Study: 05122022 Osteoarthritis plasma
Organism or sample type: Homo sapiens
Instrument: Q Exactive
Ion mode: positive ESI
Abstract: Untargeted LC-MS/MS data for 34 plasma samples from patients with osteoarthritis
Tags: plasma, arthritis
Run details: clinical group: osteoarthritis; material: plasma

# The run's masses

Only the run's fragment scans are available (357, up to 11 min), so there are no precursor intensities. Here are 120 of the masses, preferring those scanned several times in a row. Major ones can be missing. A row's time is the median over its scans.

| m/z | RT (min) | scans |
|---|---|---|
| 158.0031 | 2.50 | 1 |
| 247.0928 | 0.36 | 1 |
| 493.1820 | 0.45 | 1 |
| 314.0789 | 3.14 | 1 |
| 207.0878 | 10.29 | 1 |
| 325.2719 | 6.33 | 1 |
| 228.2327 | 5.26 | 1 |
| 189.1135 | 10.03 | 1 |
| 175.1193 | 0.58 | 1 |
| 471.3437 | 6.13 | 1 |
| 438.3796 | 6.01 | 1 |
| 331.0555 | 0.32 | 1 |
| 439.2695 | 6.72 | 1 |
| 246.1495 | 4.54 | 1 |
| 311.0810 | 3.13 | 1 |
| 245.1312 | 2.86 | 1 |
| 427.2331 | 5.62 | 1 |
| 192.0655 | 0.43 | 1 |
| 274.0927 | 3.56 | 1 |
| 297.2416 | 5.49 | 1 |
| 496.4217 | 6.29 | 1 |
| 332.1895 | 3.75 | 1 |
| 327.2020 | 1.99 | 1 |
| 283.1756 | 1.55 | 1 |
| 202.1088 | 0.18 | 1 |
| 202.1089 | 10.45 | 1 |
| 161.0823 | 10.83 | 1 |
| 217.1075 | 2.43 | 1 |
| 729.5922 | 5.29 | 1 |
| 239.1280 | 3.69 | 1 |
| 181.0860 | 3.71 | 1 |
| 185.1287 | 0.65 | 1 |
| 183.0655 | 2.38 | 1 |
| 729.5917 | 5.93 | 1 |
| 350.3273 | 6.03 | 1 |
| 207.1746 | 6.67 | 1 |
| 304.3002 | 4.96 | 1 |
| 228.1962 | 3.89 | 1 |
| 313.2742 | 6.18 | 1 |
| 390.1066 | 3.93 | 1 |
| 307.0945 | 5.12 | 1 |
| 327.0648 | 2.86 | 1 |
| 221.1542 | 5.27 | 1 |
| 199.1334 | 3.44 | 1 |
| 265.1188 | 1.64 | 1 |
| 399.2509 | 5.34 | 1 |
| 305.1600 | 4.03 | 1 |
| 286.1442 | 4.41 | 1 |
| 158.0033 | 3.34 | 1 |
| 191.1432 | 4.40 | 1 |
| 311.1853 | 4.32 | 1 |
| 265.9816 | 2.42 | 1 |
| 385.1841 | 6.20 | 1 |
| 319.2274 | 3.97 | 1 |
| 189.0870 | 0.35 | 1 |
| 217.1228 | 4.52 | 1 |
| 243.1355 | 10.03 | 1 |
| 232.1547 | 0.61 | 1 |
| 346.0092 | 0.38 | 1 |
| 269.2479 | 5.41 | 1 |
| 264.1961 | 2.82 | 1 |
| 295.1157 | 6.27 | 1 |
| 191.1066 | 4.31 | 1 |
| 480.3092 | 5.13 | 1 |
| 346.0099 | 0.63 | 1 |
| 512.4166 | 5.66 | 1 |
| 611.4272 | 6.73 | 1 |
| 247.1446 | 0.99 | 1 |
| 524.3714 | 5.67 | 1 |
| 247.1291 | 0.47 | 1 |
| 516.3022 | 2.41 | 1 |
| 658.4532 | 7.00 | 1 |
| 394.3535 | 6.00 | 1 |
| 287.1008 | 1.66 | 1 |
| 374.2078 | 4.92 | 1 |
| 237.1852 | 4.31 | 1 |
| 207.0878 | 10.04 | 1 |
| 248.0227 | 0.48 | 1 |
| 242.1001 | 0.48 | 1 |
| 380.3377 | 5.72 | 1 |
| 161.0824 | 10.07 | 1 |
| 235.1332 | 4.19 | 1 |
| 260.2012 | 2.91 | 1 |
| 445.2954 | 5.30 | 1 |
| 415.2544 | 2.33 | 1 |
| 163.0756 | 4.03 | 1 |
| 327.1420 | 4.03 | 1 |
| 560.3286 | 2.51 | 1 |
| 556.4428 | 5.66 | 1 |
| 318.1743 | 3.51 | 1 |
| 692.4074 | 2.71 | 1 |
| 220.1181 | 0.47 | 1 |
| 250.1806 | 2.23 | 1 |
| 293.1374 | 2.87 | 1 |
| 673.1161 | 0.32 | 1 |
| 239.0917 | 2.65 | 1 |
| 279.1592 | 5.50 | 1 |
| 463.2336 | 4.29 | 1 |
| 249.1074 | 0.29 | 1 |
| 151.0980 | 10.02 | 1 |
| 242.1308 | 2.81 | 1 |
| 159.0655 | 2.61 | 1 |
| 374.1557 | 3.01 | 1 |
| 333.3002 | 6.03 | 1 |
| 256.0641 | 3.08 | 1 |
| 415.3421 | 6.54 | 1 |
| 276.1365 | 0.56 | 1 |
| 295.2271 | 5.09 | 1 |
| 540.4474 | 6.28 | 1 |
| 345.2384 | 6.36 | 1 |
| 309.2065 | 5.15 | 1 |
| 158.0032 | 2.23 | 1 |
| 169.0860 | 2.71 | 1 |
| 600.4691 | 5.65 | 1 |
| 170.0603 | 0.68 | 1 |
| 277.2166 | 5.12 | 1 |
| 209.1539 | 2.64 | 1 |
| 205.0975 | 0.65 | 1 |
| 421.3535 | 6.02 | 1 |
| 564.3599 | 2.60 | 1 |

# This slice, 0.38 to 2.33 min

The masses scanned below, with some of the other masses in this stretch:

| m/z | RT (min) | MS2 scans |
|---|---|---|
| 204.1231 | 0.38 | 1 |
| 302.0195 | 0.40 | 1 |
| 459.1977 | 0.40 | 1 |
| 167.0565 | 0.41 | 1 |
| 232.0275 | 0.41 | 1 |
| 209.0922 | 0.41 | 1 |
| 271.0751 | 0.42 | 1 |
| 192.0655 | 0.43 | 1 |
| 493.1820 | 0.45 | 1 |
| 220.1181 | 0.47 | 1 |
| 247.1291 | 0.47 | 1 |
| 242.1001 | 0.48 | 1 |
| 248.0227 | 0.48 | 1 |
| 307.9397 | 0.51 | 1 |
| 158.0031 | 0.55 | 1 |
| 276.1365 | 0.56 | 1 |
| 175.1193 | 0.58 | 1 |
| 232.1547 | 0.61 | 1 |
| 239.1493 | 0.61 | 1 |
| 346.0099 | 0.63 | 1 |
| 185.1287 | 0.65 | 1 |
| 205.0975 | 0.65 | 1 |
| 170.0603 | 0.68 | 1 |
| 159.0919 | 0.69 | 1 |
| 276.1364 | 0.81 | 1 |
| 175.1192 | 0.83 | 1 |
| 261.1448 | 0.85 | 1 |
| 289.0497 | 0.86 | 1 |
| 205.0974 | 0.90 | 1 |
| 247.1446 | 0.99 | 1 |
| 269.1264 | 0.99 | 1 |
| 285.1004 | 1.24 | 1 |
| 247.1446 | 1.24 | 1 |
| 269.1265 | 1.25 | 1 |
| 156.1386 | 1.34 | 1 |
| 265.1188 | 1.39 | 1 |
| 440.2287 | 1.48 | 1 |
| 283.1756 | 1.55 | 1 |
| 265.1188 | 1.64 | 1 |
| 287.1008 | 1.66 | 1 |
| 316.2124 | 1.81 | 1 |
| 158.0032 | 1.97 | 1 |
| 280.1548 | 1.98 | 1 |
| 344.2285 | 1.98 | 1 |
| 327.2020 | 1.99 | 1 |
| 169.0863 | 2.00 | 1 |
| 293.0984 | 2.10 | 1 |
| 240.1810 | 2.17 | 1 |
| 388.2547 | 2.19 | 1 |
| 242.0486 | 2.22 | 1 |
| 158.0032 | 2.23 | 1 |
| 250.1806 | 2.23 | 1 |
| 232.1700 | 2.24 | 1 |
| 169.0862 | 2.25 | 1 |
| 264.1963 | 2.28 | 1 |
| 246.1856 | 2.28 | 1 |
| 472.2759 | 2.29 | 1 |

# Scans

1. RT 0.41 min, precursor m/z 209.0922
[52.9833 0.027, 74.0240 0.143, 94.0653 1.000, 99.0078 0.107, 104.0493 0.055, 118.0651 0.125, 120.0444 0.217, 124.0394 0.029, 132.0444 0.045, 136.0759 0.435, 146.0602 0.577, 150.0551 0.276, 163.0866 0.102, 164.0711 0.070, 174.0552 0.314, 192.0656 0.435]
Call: Peaks explained: 192.0656 C10H10NO3+, 146.0602 C9H8NO+, 136.0759 C8H10NO+, 94.0653 C6H8N+. [M+H]+ of Kynurenine (C10H12N2O3); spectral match. C(=O)(CC(N)C(=O)O)c1ccccc1N

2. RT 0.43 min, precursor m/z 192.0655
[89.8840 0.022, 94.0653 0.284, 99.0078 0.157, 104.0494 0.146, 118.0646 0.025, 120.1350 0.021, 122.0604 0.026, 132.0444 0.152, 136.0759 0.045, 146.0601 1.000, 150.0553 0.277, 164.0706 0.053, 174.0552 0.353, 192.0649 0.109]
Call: Appears at about the same time as scan 1, and together they fit one molecule, C10H12N2O3, as [M+H]+ there and [M+H-NH3]+ here. The ion is then C10H10NO3+.

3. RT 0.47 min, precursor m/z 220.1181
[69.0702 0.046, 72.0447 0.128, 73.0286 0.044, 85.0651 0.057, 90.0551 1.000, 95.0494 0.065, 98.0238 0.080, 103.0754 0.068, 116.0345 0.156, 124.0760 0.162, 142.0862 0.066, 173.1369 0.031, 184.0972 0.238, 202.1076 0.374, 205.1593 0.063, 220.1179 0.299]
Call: Putatively pantothenic acid (C9H17NO5, [M+H]+): CC(C)(CO)C(O)C(=O)NCCC(=O)O

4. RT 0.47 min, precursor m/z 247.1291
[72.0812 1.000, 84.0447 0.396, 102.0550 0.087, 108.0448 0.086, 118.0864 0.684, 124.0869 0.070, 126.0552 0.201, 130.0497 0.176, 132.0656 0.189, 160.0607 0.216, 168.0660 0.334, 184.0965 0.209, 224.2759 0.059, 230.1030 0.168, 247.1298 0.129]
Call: Likely formula C10H18N2O5 ([M+H]+, ion C10H19N2O5+). (p = 0.97).
Possible structures for C10H18N2O5 [M+H]+ (probability): gamma-glutamylvaline, CC(C)C(NC(=O)CCC(N)C(=O)O)C(=O)O, p=0.38; 2-amino-5-[[(1S)-1-carboxybutyl]amino]-5-oxopentanoic acid, CCCC(NC(=O)CCC(N)C(=O)O)C(=O)O, p=0.16; not listed, p=0.46

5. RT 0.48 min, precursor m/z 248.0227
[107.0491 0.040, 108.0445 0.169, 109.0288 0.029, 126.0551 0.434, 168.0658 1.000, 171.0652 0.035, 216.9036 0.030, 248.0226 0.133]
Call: Assigned product ions: 168.0658 C8H10NO3+, 126.0551 C6H8NO2+. Likely formula C8H9NO6S ([M+H]+, ion C8H10NO6S+). (p = 0.99)

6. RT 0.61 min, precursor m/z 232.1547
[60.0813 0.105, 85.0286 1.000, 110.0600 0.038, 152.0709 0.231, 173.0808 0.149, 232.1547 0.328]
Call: [M+H]+ of CAR 4:0, C11H21NO4 (rule-based lipid annotation).

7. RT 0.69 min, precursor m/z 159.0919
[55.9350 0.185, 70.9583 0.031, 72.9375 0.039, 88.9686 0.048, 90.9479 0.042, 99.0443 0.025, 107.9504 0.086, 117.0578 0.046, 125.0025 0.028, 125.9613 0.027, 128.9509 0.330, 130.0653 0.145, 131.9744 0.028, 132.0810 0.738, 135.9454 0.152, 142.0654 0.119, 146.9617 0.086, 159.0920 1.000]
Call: Ion formula C10H11N2+; adduct and structure open. (p = 0.96)

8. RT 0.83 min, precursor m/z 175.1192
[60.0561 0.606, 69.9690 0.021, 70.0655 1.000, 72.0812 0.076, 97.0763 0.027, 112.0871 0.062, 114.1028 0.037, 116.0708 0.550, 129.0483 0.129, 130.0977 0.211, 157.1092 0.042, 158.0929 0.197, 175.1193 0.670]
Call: Level 2: Arginine | C6H14N4O2 | [M+H]+ | N=C(N)NCCCC(N)C(=O)O

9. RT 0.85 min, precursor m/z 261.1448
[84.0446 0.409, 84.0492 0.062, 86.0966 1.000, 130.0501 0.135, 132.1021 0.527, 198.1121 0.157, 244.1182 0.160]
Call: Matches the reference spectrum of gamma-Glutamylleucine. Formula C11H20N2O5, ion [M+H]+, structure O=C(O)C(N)CCC(=O)NC(CC(C)C)C(=O)O. Isomers are not excluded.

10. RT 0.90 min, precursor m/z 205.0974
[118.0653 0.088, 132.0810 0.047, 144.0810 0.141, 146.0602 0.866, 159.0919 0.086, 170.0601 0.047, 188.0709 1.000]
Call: Tryptophan, C11H12N2O2, [M+H]+, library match (level 2). SMILES NC(Cc1c[nH]c2ccccc12)C(=O)O The spectrum does not separate it from O=C(O)CNCc1c[nH]c2ccccc12.

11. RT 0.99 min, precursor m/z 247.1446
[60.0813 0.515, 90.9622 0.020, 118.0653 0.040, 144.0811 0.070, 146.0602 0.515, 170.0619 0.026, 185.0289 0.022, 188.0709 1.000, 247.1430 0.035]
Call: Fragments: 188.0709 C11H10NO2+, 146.0602 C9H8NO+, 144.0811 C10H10N+, 118.0653 C8H8N+, 60.0813 C3H10N+. [M+H]+, C14H18N2O2, C[N+](C)(C)C(Cc1c[nH]c2ccccc12)C(=O)[O-], Hypaphorine [level 2]

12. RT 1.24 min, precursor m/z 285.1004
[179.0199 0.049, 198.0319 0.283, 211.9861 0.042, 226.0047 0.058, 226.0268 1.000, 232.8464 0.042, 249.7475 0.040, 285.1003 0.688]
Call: Ion formula C14H18KN2O2+; adduct and structure open. This ion alone may not settle the call. (p = 0.98)

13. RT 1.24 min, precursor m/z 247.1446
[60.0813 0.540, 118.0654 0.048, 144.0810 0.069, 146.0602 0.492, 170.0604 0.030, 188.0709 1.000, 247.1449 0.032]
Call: Fragments: 188.0709 C11H10NO2+, 170.0604 C11H8NO+, 146.0602 C9H8NO+, 144.0810 C10H10N+, 118.0654 C8H8N+, 60.0813 C3H10N+. [M+H]+ of Hypaphorine (C14H18N2O2); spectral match. C[N+](C)(C)C(Cc1c[nH]c2ccccc12)C(=O)[O-]

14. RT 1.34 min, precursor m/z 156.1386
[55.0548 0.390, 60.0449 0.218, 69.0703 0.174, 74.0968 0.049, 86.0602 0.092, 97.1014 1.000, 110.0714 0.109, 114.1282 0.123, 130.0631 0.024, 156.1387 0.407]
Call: Fragment formulas: 97.1014 C7H13+, 69.0703 C5H9+, 60.0449 C2H6NO+, 55.0548 C4H7+. Ion formula C9H18NO+; adduct and structure open. (p = 0.99)

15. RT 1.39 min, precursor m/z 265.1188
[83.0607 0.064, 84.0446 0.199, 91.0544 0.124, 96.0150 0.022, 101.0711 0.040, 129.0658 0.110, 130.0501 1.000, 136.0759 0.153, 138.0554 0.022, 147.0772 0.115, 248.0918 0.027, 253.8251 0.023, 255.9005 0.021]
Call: [M+H]+ of Phenylacetylglutamine (C13H16N2O4); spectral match. N=C(O)CCC(N=C(O)Cc1ccccc1)C(=O)O

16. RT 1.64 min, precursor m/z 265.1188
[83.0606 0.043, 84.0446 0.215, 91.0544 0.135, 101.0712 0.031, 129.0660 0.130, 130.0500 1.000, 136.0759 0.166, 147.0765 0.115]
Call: Assigned product ions: 130.0500 C5H8NO3+, 84.0446 C4H6NO+. Level 2: Phenylacetylglutamine | C13H16N2O4 | [M+H]+ | N=C(O)CCC(N=C(O)Cc1ccccc1)C(=O)O

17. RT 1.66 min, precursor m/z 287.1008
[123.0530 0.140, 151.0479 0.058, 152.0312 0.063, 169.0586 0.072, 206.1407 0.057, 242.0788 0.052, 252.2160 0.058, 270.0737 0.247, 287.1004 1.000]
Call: Appears at about the same time as scan 16, and the two masses fit one molecule, C13H16N2O4, as [M+H]+ there and [M+Na]+ here. Assigned product ions: 270.0737 C13H13NNaO4+, 169.0586 C5H10N2NaO3+, 123.0530 C4H8N2NaO+. Phenylacetylglutamine, C13H16N2O4, [M+Na]+, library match (level 2). SMILES N=C(O)CCC(N=C(O)Cc1ccccc1)C(=O)O

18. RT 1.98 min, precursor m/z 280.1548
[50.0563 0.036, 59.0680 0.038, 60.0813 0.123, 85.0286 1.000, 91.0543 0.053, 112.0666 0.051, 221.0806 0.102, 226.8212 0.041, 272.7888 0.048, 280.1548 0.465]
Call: Assigned ions: 221.0806 C12H13O4+, 91.0543 C7H7+, 85.0286 C4H5O2+, 60.0813 C3H10N+. Ion formula C15H22NO4+; adduct and structure open. (p = 1.00) Likely class: Fatty Acyls.

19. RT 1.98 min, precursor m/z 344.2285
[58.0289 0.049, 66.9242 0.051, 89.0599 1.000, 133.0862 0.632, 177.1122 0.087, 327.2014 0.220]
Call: Fragment formulas: 327.2014 C14H31O8+, 177.1122 C8H17O4+, 133.0862 C6H13O3+, 89.0599 C4H9O2+. C14H30O8, seen as [M+NH4]+; assigned to heptaethylene glycol, OCCOCCOCCOCCOCCOCCOCCO. (p = 0.95).
Possible structures for C14H30O8 [M+NH4]+ (probability): heptaethylene glycol, OCCOCCOCCOCCOCCOCCOCCO, p=0.95; not listed, p=0.05

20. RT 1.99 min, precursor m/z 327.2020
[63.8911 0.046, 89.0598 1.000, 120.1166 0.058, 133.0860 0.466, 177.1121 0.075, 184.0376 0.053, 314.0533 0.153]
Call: Appears at about the same time as scan 19, and the two masses fit one molecule, C14H30O8, as [M+NH4]+ there and [M+H]+ here. C14H30O8, seen as [M+H]+; assigned to heptaethylene glycol, OCCOCCOCCOCCOCCOCCOCCO. (p = 0.95).
Possible structures for C14H30O8 [M+H]+ (probability): heptaethylene glycol, OCCOCCOCCOCCOCCOCCOCCO, p=0.95; not listed, p=0.05

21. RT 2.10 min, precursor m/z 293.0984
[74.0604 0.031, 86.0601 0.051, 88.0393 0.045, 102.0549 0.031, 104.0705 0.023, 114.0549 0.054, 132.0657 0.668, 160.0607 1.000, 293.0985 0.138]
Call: Assigned product ions: 160.0607 C6H10NO4+, 132.0657 C5H10NO3+. Level 2: EDTA | C10H16N2O8 | [M+H]+ | O=C(O)CN(CCN(CC(=O)O)CC(=O)O)CC(=O)O

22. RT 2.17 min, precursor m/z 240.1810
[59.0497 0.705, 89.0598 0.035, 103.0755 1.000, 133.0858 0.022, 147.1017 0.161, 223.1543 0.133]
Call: C10H22O5, seen as [M+NH4]+; assigned to Tetraglyme, COCCOCCOCCOCCOC. (p = 0.99).
Possible structures for C10H22O5 [M+NH4]+ (probability): Tetraglyme, COCCOCCOCCOCCOC, p=0.99; not listed, p=0.01

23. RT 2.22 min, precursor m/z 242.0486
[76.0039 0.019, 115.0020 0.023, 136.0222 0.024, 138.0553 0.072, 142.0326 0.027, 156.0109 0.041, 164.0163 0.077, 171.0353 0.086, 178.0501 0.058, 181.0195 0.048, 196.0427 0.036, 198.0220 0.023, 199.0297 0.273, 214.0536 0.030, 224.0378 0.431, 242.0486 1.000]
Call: Assigned ions: 224.0378 C10H10NO3S+, 178.0501 C9H8NO3+, 164.0163 C8H6NOS+, 138.0553 C7H8NO2+. Likely formula C10H11NO4S ([M+H]+, ion C10H12NO4S+). (p = 0.75)

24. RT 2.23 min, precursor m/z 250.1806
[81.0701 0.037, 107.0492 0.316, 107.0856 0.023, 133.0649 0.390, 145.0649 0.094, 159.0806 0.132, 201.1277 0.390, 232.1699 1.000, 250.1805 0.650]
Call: The precursor loses H2O (water) to 232.1699. [M+H]+ of N,O-Didesvenlafaxine (C15H23NO2); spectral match. CNCC(c1ccc(O)cc1)C1(O)CCCCC1

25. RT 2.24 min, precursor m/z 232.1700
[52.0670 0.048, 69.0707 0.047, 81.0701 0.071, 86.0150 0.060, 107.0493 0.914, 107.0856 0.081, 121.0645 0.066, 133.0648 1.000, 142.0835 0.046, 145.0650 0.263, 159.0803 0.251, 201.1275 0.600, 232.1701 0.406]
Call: Appears at about the same time as scan 24, and together they fit one molecule, C15H23NO2, as [M+H]+ there and [M+H-H2O]+ here. So this ion is probably C15H22NO+.

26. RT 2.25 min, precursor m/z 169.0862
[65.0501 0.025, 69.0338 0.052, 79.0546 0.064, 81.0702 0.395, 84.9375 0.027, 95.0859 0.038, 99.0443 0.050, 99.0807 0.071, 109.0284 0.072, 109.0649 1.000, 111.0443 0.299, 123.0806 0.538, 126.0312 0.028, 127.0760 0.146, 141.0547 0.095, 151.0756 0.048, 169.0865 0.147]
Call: Likely formula C9H12O3 ([M+H]+, ion C9H13O3+). (p = 0.79).
Possible structures for C9H12O3 [M+H]+ (probability): 3-methyl-2-(3-oxobutyl)-2H-furan-5-one, CC(=O)CCC1OC(=O)C=C1C, p=0.24; CC(=O)CCC1=C(C)COC1=O (in silico), p=0.08; 3,5-dimethyl-5-(2-oxopropyl)furan-2-one, CC(=O)CC1(C)C=C(C)C(=O)O1, p=0.05; 2-(3-oxobutyl)cyclopentane-1,3-dione, CC(=O)CCC1C(=O)CCC1=O, p=0.03; not listed, p=0.60

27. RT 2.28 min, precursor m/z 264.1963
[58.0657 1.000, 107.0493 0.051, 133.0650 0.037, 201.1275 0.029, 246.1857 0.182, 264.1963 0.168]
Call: Putatively Desvenlafaxine (C16H25NO2, [M+H]+): CN(C)CC(c1ccc(O)cc1)C1(O)CCCCC1

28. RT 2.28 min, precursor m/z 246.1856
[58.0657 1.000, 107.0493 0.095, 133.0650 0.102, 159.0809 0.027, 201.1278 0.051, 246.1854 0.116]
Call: Appears at about the same time as scan 27, and the two masses fit one molecule, C16H25NO2, as [M+H]+ there and [M+H-H2O]+ here. The ion is then C16H24NO+.

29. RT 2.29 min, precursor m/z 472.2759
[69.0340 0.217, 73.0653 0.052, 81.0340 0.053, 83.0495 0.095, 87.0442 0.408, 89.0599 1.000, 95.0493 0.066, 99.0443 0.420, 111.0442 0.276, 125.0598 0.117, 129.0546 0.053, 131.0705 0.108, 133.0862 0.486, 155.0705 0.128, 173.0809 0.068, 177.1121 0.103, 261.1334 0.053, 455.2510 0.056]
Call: Assigned ions: 133.0862 C6H13O3+, 99.0443 C5H7O2+, 89.0599 C4H9O2+, 87.0442 C4H7O2+. Likely formula C20H38O11 ([M+NH4]+, ion C20H42NO11+). (p = 0.95).
Possible structures for C20H38O11 [M+NH4]+ (probability): OCCOCCOCCOCCOC1COC2C(OCCOCCOCCO)COC12 (in silico), p=0.12; OCCOCCOCCOCCOC=COC=COCCOCCOCCOCCO (in silico), p=0.03; not listed, p=0.85

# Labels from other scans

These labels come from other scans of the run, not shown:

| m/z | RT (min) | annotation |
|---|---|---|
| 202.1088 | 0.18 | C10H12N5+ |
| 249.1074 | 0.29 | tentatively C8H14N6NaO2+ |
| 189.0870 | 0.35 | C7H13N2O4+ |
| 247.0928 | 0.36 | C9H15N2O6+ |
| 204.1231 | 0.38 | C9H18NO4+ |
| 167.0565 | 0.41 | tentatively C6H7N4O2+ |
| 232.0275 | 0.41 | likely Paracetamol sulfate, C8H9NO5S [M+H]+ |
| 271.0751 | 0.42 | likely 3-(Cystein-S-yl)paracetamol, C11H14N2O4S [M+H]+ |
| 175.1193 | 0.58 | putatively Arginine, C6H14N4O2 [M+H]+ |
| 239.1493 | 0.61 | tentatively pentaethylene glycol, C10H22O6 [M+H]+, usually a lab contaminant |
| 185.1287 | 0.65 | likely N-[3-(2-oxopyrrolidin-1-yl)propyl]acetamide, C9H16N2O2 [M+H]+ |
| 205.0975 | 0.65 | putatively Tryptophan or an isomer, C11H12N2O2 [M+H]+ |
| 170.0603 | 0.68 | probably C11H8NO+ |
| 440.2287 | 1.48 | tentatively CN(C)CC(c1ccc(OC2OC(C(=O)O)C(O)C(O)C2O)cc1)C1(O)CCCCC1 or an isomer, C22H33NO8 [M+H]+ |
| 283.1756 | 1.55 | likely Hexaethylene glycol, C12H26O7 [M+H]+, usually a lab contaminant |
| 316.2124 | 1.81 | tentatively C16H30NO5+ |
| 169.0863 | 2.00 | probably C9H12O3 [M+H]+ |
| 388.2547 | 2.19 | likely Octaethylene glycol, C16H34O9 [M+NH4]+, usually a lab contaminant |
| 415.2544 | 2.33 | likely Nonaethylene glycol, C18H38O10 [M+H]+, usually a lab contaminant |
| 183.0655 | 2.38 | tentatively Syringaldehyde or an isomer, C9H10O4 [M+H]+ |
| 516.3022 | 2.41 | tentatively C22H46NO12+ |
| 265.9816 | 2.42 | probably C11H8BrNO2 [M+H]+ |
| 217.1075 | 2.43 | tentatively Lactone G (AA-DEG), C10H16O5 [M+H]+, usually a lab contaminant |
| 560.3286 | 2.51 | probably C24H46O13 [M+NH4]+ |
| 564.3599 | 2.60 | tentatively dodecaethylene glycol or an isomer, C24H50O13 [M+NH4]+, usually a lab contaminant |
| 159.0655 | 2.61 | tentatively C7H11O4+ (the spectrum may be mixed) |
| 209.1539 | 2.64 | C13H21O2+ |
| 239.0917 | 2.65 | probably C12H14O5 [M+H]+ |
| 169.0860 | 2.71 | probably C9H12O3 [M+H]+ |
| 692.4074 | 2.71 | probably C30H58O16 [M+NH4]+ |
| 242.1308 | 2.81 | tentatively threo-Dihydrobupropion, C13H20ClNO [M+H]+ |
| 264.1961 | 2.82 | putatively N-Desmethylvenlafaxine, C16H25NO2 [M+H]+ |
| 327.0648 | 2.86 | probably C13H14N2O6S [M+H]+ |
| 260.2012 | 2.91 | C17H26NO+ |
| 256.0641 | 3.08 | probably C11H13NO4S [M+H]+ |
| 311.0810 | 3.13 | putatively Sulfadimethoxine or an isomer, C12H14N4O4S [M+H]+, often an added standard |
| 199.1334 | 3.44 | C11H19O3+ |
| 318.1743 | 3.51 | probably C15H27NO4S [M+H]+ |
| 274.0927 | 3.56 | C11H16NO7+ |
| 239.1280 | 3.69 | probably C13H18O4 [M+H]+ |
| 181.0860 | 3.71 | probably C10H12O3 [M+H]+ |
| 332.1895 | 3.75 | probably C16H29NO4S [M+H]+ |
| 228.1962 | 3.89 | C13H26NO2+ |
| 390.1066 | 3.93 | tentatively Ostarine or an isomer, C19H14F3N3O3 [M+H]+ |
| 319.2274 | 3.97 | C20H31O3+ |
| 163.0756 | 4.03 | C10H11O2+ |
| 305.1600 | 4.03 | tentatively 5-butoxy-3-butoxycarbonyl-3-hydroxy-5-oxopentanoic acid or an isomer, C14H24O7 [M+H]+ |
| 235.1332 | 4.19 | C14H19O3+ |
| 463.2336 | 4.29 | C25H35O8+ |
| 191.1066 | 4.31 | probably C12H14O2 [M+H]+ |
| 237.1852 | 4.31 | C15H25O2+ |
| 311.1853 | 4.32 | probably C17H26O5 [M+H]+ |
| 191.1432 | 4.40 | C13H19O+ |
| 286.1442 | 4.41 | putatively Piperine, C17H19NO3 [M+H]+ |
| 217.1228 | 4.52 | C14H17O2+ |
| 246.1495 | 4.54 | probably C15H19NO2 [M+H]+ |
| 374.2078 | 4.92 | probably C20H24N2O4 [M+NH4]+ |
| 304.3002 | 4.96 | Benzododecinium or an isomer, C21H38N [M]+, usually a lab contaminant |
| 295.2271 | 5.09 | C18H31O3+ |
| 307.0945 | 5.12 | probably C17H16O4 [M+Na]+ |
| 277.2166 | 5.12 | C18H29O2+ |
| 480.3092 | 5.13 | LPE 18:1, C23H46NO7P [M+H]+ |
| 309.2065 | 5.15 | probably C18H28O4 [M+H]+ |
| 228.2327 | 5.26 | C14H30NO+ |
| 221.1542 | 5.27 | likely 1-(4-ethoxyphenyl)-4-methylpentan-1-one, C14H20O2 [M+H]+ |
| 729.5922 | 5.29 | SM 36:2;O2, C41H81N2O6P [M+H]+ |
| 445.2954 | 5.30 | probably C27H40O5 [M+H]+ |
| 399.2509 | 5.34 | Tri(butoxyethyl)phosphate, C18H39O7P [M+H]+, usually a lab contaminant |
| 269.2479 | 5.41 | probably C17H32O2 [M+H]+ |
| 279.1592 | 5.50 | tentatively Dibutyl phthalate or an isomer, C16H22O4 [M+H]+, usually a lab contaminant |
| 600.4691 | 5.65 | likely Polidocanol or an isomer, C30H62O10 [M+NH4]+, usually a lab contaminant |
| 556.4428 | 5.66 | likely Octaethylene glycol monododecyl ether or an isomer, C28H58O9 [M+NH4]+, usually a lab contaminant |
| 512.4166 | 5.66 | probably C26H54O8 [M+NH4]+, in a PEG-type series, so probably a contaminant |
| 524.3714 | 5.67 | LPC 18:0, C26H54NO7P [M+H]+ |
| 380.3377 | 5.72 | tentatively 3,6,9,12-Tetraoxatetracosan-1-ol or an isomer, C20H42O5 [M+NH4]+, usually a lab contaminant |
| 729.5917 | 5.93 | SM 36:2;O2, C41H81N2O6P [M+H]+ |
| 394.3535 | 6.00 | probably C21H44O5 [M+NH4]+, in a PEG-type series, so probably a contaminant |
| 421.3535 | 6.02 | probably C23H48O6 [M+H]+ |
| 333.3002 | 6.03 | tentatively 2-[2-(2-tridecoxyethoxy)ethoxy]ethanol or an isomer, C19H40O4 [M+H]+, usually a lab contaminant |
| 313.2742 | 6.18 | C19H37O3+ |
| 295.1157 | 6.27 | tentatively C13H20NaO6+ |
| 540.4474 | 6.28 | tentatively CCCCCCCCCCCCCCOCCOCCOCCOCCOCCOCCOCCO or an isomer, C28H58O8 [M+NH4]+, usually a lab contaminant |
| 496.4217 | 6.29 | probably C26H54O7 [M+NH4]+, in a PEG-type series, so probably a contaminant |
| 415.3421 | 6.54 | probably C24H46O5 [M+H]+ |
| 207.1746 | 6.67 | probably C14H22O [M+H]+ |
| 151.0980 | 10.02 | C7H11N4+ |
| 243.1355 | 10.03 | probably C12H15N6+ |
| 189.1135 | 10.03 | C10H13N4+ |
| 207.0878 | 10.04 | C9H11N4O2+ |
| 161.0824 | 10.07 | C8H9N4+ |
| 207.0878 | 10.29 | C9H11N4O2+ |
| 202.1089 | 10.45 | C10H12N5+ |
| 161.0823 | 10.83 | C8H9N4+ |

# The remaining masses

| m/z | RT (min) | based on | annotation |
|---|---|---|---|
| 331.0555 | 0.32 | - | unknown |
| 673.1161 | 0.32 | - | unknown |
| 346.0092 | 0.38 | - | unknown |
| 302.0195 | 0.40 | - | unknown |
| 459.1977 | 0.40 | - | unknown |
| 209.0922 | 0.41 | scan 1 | putatively Kynurenine, C10H12N2O3 [M+H]+ |
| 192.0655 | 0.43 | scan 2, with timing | probably [M+H-NH3]+ of the molecule that gives 209.0922 (putatively Kynurenine) |
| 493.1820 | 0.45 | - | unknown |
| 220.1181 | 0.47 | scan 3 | putatively pantothenic acid, C9H17NO5 [M+H]+ |
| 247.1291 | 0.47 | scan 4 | probably C10H18N2O5 [M+H]+ |
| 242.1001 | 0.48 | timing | probably [M+Na]+ of the molecule that gives 220.1181 (putatively pantothenic acid) |
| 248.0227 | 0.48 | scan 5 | probably C8H9NO6S [M+H]+ |
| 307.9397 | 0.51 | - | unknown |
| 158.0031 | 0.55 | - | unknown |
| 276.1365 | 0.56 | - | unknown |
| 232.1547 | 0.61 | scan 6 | CAR 4:0, C11H21NO4 [M+H]+ |
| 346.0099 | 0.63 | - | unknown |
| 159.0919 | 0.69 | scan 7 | C10H11N2+ |
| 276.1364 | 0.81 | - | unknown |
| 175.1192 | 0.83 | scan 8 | putatively Arginine, C6H14N4O2 [M+H]+ |
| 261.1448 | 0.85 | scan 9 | putatively gamma-Glutamylleucine or an isomer, C11H20N2O5 [M+H]+ |
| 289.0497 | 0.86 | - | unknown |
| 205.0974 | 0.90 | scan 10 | putatively Tryptophan or an isomer, C11H12N2O2 [M+H]+ |
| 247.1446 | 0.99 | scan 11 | putatively Hypaphorine, C14H18N2O2 [M+H]+ |
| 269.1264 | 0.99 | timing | probably [M+Na]+ of the molecule that gives 247.1446 (putatively Hypaphorine) |
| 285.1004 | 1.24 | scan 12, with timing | probably [M+K]+ of the molecule that gives 247.1446 (putatively Hypaphorine) |
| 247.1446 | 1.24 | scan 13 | putatively Hypaphorine, C14H18N2O2 [M+H]+ |
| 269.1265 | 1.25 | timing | probably [M+Na]+ of the molecule that gives 247.1446 (putatively Hypaphorine) |
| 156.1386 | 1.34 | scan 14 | C9H18NO+ |
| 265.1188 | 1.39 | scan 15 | putatively Phenylacetylglutamine, C13H16N2O4 [M+H]+ |
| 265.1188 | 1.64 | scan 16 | putatively Phenylacetylglutamine, C13H16N2O4 [M+H]+ |
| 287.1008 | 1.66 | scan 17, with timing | probably [M+Na]+ of the molecule that gives 265.1188 (putatively Phenylacetylglutamine) |
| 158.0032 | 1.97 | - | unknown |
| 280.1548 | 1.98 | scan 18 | C15H22NO4+ |
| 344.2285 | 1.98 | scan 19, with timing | probably [M+NH4]+ of the molecule that gives 327.2020 (heptaethylene glycol), usually a lab contaminant |
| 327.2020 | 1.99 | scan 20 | heptaethylene glycol, C14H30O8 [M+H]+, usually a lab contaminant |
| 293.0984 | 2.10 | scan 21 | putatively EDTA, C10H16N2O8 [M+H]+, usually a lab contaminant |
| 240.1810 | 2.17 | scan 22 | Tetraglyme, C10H22O5 [M+NH4]+, usually a lab contaminant |
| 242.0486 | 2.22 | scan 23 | probably C10H11NO4S [M+H]+ |
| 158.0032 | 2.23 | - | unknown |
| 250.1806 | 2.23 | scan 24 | putatively N,O-Didesvenlafaxine, C15H23NO2 [M+H]+ |
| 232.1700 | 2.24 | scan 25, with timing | probably [M+H-H2O]+ of the molecule that gives 250.1806 (putatively N,O-Didesvenlafaxine) |
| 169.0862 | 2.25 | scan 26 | probably C9H12O3 [M+H]+ |
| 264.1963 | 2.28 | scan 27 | putatively Desvenlafaxine, C16H25NO2 [M+H]+ |
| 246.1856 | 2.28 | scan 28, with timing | probably [M+H-H2O]+ of the molecule that gives 264.1963 (putatively Desvenlafaxine) |
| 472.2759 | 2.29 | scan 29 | probably C20H38O11 [M+NH4]+ |
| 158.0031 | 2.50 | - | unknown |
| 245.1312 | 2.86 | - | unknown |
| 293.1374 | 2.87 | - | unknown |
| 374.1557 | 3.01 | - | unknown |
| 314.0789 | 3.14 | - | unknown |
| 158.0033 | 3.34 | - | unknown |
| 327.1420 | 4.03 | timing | probably [M+Na]+ of the molecule that gives 305.1600 (C14H24O7) |
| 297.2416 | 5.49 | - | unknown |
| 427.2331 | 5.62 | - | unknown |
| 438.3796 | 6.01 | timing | probably [M+NH4]+ of the molecule that gives 421.3535 (C23H48O6) |
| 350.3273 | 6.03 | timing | probably [M+NH4]+ of the molecule that gives 333.3002 (tentatively 2-[2-(2-tridecoxyethoxy)ethoxy]ethanol or an isomer), usually a lab contaminant |
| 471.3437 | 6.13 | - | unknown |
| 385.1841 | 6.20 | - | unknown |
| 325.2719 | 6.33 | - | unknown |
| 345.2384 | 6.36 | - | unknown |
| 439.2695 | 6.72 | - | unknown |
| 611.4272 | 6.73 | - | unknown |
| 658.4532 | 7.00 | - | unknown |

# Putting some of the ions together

- At 0.41 min, 2 masses probably come from one molecule, putatively Kynurenine (C10H12N2O3): 209.0922 [M+H]+ and 192.0655 [M+H-NH3]+.
- At 0.47 min, 2 masses probably come from one molecule, putatively pantothenic acid (C9H17NO5): 220.1181 [M+H]+ and 242.1001 [M+Na]+.
- At 0.99 min, 2 masses probably come from one molecule, putatively Hypaphorine (C14H18N2O2): 247.1446 [M+H]+ and 269.1264 [M+Na]+.
- At 1.24 min, 3 masses probably come from one molecule, putatively Hypaphorine (C14H18N2O2): 247.1446 [M+H]+, 269.1265 [M+Na]+ and 285.1004 [M+K]+.
- At 1.64 min, 2 masses probably come from one molecule, putatively Phenylacetylglutamine (C13H16N2O4): 265.1188 [M+H]+ and 287.1008 [M+Na]+.
- At 1.99 min, 2 masses probably come from one molecule, heptaethylene glycol (C14H30O8), usually a lab contaminant: 327.2020 [M+H]+ and 344.2285 [M+NH4]+.
- At 2.23 min, 2 masses probably come from one molecule, putatively N,O-Didesvenlafaxine (C15H23NO2): 250.1806 [M+H]+ and 232.1700 [M+H-H2O]+.
- At 2.28 min, 2 masses probably come from one molecule, putatively Desvenlafaxine (C16H25NO2): 264.1963 [M+H]+ and 246.1856 [M+H-H2O]+.
- At 4.03 min, 2 masses probably come from one molecule, tentatively 5-butoxy-3-butoxycarbonyl-3-hydroxy-5-oxopentanoic acid or an isomer (C14H24O7): 305.1600 [M+H]+ and 327.1420 [M+Na]+.
- At 6.02 min, 2 masses probably come from one molecule, C23H48O6: 421.3535 [M+H]+ and 438.3796 [M+NH4]+.
- At 6.03 min, 2 masses probably come from one molecule, tentatively 2-[2-(2-tridecoxyethoxy)ethoxy]ethanol or an isomer (C19H40O4), usually a lab contaminant: 333.3002 [M+H]+ and 350.3273 [M+NH4]+.